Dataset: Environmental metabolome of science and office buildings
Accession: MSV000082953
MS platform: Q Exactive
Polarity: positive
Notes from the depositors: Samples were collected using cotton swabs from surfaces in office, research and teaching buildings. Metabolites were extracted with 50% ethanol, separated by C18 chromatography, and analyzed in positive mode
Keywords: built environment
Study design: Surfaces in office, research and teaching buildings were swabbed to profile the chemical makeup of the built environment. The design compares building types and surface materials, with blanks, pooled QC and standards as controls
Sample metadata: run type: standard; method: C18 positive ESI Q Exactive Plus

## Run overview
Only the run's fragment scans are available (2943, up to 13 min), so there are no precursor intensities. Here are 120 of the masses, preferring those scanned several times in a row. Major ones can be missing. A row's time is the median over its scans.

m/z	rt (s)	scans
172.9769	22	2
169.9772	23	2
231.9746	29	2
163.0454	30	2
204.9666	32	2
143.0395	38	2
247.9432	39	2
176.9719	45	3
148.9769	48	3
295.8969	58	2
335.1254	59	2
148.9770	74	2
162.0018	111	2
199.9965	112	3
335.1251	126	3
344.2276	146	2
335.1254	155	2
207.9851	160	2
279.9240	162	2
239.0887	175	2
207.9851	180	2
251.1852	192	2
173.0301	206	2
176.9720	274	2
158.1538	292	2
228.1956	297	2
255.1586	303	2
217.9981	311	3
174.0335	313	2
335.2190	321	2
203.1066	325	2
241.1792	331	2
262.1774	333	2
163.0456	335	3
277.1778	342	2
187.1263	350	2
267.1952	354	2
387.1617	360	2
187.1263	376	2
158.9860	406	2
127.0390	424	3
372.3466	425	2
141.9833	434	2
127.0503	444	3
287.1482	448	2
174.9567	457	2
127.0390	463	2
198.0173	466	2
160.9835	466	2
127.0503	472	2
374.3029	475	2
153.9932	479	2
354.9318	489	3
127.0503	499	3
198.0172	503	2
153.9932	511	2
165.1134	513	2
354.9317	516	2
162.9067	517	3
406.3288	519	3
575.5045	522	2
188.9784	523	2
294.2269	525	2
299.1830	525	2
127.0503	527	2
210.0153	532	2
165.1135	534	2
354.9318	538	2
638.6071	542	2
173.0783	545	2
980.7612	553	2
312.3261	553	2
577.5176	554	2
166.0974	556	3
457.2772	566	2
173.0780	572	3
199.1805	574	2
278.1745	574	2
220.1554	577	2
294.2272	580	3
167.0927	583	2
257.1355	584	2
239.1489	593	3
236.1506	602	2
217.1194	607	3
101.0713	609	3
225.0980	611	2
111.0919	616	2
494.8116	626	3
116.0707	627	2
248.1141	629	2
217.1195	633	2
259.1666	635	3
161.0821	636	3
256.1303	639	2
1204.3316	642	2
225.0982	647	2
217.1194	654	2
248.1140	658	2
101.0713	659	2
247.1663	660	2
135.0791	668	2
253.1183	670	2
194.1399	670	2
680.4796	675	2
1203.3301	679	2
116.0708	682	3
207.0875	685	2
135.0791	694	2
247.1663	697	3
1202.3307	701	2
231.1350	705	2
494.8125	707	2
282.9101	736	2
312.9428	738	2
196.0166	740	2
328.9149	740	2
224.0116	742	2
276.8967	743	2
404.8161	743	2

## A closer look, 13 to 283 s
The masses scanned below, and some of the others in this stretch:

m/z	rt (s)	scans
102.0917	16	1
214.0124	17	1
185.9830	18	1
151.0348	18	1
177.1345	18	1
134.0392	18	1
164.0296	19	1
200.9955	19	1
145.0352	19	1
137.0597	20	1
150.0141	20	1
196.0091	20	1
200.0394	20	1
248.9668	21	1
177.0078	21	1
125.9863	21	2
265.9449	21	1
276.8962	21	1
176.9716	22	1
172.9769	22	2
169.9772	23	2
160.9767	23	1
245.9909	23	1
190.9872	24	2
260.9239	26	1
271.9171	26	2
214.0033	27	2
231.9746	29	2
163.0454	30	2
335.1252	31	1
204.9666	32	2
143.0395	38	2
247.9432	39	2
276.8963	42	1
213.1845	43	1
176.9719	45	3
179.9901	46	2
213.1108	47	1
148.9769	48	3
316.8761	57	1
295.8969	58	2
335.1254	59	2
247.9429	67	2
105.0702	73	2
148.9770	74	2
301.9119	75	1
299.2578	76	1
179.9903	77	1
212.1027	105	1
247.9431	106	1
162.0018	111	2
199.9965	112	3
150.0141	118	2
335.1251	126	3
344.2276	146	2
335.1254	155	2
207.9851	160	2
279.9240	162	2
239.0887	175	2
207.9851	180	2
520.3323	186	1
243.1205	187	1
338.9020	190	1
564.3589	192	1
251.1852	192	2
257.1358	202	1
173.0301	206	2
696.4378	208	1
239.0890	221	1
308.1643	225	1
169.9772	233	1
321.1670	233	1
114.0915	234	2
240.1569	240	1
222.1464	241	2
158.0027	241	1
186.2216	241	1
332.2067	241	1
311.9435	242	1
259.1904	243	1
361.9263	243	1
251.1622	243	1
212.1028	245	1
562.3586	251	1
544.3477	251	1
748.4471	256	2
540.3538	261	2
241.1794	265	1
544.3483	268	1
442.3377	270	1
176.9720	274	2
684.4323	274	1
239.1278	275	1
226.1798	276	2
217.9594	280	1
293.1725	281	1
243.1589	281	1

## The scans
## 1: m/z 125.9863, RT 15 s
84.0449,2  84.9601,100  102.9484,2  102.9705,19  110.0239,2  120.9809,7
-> Probably not a sample metabolite as such: calcium adduct ion, CaC3H4NO2+.

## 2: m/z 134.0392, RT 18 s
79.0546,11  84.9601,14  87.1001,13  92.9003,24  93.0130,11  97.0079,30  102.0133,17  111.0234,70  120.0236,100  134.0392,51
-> Precursor loses CH4O to 102.0133.

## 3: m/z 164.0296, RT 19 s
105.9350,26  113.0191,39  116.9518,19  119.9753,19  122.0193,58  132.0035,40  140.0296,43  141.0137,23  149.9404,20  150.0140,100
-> Precursor loses CH4O to 132.0035, C2H2O to 122.0193.

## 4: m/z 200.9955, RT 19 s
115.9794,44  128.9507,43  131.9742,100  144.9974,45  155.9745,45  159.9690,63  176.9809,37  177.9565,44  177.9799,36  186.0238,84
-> Likely inorganic or metal-containing ion.

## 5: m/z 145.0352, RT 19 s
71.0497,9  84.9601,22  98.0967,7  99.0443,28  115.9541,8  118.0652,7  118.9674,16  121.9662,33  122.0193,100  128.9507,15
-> Unassigned.

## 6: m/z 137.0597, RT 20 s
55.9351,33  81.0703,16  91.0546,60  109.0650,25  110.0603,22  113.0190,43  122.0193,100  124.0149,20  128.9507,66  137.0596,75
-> C8H9O2+; most likely C8H8O2 as [M+H]+. No structure assigned.

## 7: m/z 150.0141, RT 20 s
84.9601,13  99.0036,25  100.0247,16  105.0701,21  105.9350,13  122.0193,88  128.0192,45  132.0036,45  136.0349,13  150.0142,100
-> Probably not a sample metabolite as such: magnesium adduct ion, MgC4H7O3Na+.

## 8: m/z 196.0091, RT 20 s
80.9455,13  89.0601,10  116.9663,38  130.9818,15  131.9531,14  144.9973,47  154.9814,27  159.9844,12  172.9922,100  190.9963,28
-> Likely inorganic or metal-containing ion. This scan alone may not settle the call.

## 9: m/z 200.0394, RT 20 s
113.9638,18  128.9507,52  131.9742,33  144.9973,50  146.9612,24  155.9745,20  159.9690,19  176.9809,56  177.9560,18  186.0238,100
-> No annotation.

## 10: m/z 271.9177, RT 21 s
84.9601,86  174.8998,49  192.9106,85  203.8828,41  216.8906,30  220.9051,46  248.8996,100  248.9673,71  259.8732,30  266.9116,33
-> Likely inorganic or metal-containing ion.

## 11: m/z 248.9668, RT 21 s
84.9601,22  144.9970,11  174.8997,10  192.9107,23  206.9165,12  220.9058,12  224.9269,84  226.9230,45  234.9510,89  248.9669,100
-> Likely inorganic or metal-containing ion.

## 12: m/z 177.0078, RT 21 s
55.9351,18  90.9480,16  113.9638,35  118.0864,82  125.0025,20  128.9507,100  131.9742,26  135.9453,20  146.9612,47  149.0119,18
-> Likely inorganic or metal-containing ion.

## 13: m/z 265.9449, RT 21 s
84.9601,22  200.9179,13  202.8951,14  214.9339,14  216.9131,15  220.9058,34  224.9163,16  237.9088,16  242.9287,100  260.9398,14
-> Likely inorganic or metal-containing ion.

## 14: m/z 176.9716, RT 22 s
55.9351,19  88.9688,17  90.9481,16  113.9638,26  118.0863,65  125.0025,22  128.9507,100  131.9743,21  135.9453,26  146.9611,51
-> Likely inorganic or metal-containing ion.

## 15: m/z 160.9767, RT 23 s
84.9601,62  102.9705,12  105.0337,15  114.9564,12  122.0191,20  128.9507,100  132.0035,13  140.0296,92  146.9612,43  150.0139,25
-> Likely inorganic or metal-containing ion.

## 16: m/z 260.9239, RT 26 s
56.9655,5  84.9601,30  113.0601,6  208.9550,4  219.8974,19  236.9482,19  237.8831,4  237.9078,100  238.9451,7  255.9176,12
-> Likely inorganic or metal-containing ion.

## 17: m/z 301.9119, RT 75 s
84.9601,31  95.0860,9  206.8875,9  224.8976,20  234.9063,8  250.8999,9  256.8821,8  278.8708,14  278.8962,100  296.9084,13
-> Likely inorganic or metal-containing ion.

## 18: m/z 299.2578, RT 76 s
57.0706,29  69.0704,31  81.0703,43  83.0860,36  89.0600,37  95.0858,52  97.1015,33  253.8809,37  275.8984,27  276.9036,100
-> Ion formula C18H35O3+; adduct and structure open.
Assigned peaks:
- 97.1015 C7H13+
- 95.0858 C7H11+
- 83.0860 C6H11+
- 81.0703 C6H9+
- 69.0704 C5H9+
- 57.0706 C4H9+

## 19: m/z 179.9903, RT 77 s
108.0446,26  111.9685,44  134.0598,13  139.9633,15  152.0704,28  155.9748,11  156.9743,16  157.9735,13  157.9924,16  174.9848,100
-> Not annotated.

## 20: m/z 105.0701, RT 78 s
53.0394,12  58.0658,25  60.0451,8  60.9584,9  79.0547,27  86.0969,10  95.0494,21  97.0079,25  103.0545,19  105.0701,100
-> By mass alone: 103.0545 C8H7+, 79.0547 C6H7+.

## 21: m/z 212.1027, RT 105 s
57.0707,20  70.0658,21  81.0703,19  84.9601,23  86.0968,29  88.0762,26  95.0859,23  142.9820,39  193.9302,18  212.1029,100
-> Tentative composition C9H14N3O3+. The call may need more than this one scan.
Assigned peaks:
- 212.1029 precursor
- 95.0859 C7H11+
- 88.0762 C4H10NO+
- 86.0968 C5H12N+
- 81.0703 C6H9+
- 70.0658 C4H8N+
- 57.0707 C4H9+

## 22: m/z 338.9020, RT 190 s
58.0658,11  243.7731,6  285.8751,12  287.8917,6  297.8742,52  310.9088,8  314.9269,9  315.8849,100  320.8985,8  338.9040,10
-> Likely inorganic or metal-containing ion.

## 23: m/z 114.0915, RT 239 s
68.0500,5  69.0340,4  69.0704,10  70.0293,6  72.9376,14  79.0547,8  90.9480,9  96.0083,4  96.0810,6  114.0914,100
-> Ion formula C6H12NO+; adduct and structure open. This scan alone may not settle the call.
Assigned peaks:
- 114.0914 precursor
- 96.0810 C6H10N+ (H2O lost)
- 79.0547 C6H7+ (H2O + NH3 lost)
- 70.0293 C3H4NO+ (C3H8 lost)
- 69.0704 C5H9+ (CH3NO lost)
- 69.0340 C4H5O+ (C2H7N lost)
- 68.0500 C4H6N+ (C2H6O lost)

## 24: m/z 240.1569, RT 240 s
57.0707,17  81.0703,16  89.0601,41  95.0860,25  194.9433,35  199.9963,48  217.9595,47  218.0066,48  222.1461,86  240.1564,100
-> Precursor loses H2O to 222.1461. By mass alone: 89.0601 C4H9O2+.

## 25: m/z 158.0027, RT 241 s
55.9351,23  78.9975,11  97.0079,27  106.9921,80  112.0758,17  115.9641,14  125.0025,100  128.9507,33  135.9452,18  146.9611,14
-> Unassigned.

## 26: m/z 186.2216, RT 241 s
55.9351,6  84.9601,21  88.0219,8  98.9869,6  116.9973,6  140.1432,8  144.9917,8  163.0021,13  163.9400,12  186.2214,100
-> Tentative composition C12H28N+.

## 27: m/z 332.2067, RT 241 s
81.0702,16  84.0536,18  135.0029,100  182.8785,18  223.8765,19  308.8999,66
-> Tentative composition C16H30NO6+. This scan alone may not settle the call.

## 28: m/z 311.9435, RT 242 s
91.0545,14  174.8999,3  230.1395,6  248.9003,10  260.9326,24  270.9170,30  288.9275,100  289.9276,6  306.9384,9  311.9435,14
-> Likely inorganic or metal-containing ion.

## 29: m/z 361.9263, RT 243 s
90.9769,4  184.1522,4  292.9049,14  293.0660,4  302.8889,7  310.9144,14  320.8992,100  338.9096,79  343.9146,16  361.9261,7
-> Likely inorganic or metal-containing ion.

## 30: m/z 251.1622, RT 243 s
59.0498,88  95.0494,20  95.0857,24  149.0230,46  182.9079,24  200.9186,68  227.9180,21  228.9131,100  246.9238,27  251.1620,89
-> By mass alone: 95.0857 C7H11+, 59.0498 C3H7O+.

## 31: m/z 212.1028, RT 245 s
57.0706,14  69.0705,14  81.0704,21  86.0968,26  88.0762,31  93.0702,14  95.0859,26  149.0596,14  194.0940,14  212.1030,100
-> Tentative composition C9H14N3O3+. The call may need more than this one scan.
Assigned peaks:
- 212.1030 precursor
- 95.0859 C7H11+
- 93.0702 C7H9+
- 88.0762 C4H10NO+
- 86.0968 C5H12N+
- 81.0704 C6H9+
- 69.0705 C5H9+
- 57.0706 C4H9+

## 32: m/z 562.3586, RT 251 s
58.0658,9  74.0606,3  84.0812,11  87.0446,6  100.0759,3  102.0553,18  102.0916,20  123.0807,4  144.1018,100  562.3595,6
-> Tentative composition C28H52NO10+. Another ion of the same compound would help confirm this.
Assigned peaks:
- 562.3595 precursor
- 144.1018 C7H14NO2+
- 123.0807 C8H11O+
- 102.0916 C5H12NO+
- 102.0553 C4H8NO2+
- 87.0446 C4H7O2+
- 84.0812 C5H10N+
- 58.0658 C3H8N+

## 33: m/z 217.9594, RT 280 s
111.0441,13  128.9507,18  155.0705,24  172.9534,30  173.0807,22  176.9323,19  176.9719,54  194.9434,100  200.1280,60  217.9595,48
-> Likely inorganic or metal-containing ion. This scan alone may not settle the call.

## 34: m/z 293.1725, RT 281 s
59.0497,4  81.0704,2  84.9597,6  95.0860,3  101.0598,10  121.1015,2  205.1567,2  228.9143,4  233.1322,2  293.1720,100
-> Tentative composition C15H26NaO4+. This scan alone may not settle the call.
Assigned peaks:
- 293.1720 precursor
- 205.1567 C12H22NaO+ (C3H4O3 lost)
- 121.1015 C9H13+
- 101.0598 C5H9O2+
- 95.0860 C7H11+
- 81.0704 C6H9+
- 59.0497 C3H7O+

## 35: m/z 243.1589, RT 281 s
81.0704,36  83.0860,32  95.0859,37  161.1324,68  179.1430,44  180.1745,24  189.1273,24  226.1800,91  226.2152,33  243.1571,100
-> Precursor loses 3 H2O to 189.1273, CH2O2 + H2O to 179.1430. By mass alone: 95.0859 C7H11+, 83.0860 C6H11+, 81.0704 C6H9+.

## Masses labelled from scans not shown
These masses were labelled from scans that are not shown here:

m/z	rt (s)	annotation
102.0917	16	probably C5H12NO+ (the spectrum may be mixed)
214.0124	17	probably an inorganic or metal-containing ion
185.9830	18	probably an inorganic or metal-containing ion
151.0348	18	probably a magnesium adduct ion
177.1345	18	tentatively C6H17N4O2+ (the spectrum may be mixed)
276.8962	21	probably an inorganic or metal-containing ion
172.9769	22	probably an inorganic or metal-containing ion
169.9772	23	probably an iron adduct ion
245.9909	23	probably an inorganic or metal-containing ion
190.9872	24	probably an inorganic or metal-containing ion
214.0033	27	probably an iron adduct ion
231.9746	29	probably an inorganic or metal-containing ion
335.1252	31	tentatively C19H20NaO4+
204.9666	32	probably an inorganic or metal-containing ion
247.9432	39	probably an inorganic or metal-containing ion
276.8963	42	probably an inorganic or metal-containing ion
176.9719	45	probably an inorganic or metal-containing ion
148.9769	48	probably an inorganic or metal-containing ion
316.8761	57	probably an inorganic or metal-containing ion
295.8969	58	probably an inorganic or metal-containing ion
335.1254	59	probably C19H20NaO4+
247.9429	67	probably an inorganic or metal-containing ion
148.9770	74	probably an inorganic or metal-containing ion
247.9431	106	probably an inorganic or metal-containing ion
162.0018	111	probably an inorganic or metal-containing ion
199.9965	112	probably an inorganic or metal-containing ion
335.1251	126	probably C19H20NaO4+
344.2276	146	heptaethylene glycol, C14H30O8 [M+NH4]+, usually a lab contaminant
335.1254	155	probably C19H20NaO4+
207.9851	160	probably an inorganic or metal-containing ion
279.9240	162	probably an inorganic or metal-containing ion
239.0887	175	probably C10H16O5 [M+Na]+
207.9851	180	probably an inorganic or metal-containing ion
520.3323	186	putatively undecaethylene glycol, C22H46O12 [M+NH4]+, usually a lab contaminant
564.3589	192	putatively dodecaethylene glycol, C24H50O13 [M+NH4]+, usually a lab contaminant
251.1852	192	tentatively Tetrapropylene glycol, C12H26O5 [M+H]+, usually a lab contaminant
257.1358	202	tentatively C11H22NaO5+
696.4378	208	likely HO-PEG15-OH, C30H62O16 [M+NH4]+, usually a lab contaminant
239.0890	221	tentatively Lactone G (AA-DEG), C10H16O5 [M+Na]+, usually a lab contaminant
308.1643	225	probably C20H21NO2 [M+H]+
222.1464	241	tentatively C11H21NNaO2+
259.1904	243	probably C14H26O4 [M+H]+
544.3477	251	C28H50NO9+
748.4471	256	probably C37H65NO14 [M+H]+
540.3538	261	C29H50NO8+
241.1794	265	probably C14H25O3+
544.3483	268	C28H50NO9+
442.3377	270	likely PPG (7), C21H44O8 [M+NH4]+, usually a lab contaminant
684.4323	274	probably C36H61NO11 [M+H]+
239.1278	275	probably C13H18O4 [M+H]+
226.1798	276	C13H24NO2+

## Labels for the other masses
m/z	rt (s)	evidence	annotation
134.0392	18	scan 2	not assigned
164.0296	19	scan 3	not assigned
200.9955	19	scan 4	probably an inorganic or metal-containing ion
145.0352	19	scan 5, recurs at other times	not assigned (perhaps background, or a peak's tail)
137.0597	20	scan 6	probably C8H8O2 [M+H]+
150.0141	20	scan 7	probably a magnesium adduct ion
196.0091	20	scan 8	probably an inorganic or metal-containing ion
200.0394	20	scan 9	not assigned
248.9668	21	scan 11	probably an inorganic or metal-containing ion
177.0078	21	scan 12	probably an inorganic or metal-containing ion
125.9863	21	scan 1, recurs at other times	probably a calcium adduct ion (perhaps background, or a peak's tail)
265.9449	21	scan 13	probably an inorganic or metal-containing ion
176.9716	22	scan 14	probably an inorganic or metal-containing ion
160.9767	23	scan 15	probably an inorganic or metal-containing ion
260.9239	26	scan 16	probably an inorganic or metal-containing ion
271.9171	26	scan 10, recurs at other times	probably an inorganic or metal-containing ion (perhaps background, or a peak's tail)
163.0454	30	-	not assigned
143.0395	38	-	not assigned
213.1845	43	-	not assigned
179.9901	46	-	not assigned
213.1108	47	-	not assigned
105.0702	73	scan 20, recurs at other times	not assigned (perhaps background, or a peak's tail)
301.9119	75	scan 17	probably an inorganic or metal-containing ion
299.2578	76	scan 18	C18H35O3+
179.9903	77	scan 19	not assigned
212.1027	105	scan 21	tentatively C9H14N3O3+
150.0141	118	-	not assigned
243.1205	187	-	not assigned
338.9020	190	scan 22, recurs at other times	probably an inorganic or metal-containing ion (perhaps background, or a peak's tail)
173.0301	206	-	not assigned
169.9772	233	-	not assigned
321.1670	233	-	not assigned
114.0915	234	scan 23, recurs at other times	probably C6H12NO+ (perhaps background, or a peak's tail)
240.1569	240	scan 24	not assigned
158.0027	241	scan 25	not assigned
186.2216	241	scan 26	tentatively C12H28N+
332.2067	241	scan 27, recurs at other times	tentatively C16H30NO6+ (perhaps background, or a peak's tail)
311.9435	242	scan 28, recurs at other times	probably an inorganic or metal-containing ion (perhaps background, or a peak's tail)
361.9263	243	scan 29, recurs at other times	probably an inorganic or metal-containing ion (perhaps background, or a peak's tail)
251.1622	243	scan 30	not assigned
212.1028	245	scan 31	tentatively C9H14N3O3+
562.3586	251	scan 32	tentatively C28H52NO10+
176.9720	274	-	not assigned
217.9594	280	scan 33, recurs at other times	probably an inorganic or metal-containing ion (perhaps background, or a peak's tail)
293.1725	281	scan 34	tentatively C15H26NaO4+
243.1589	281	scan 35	not assigned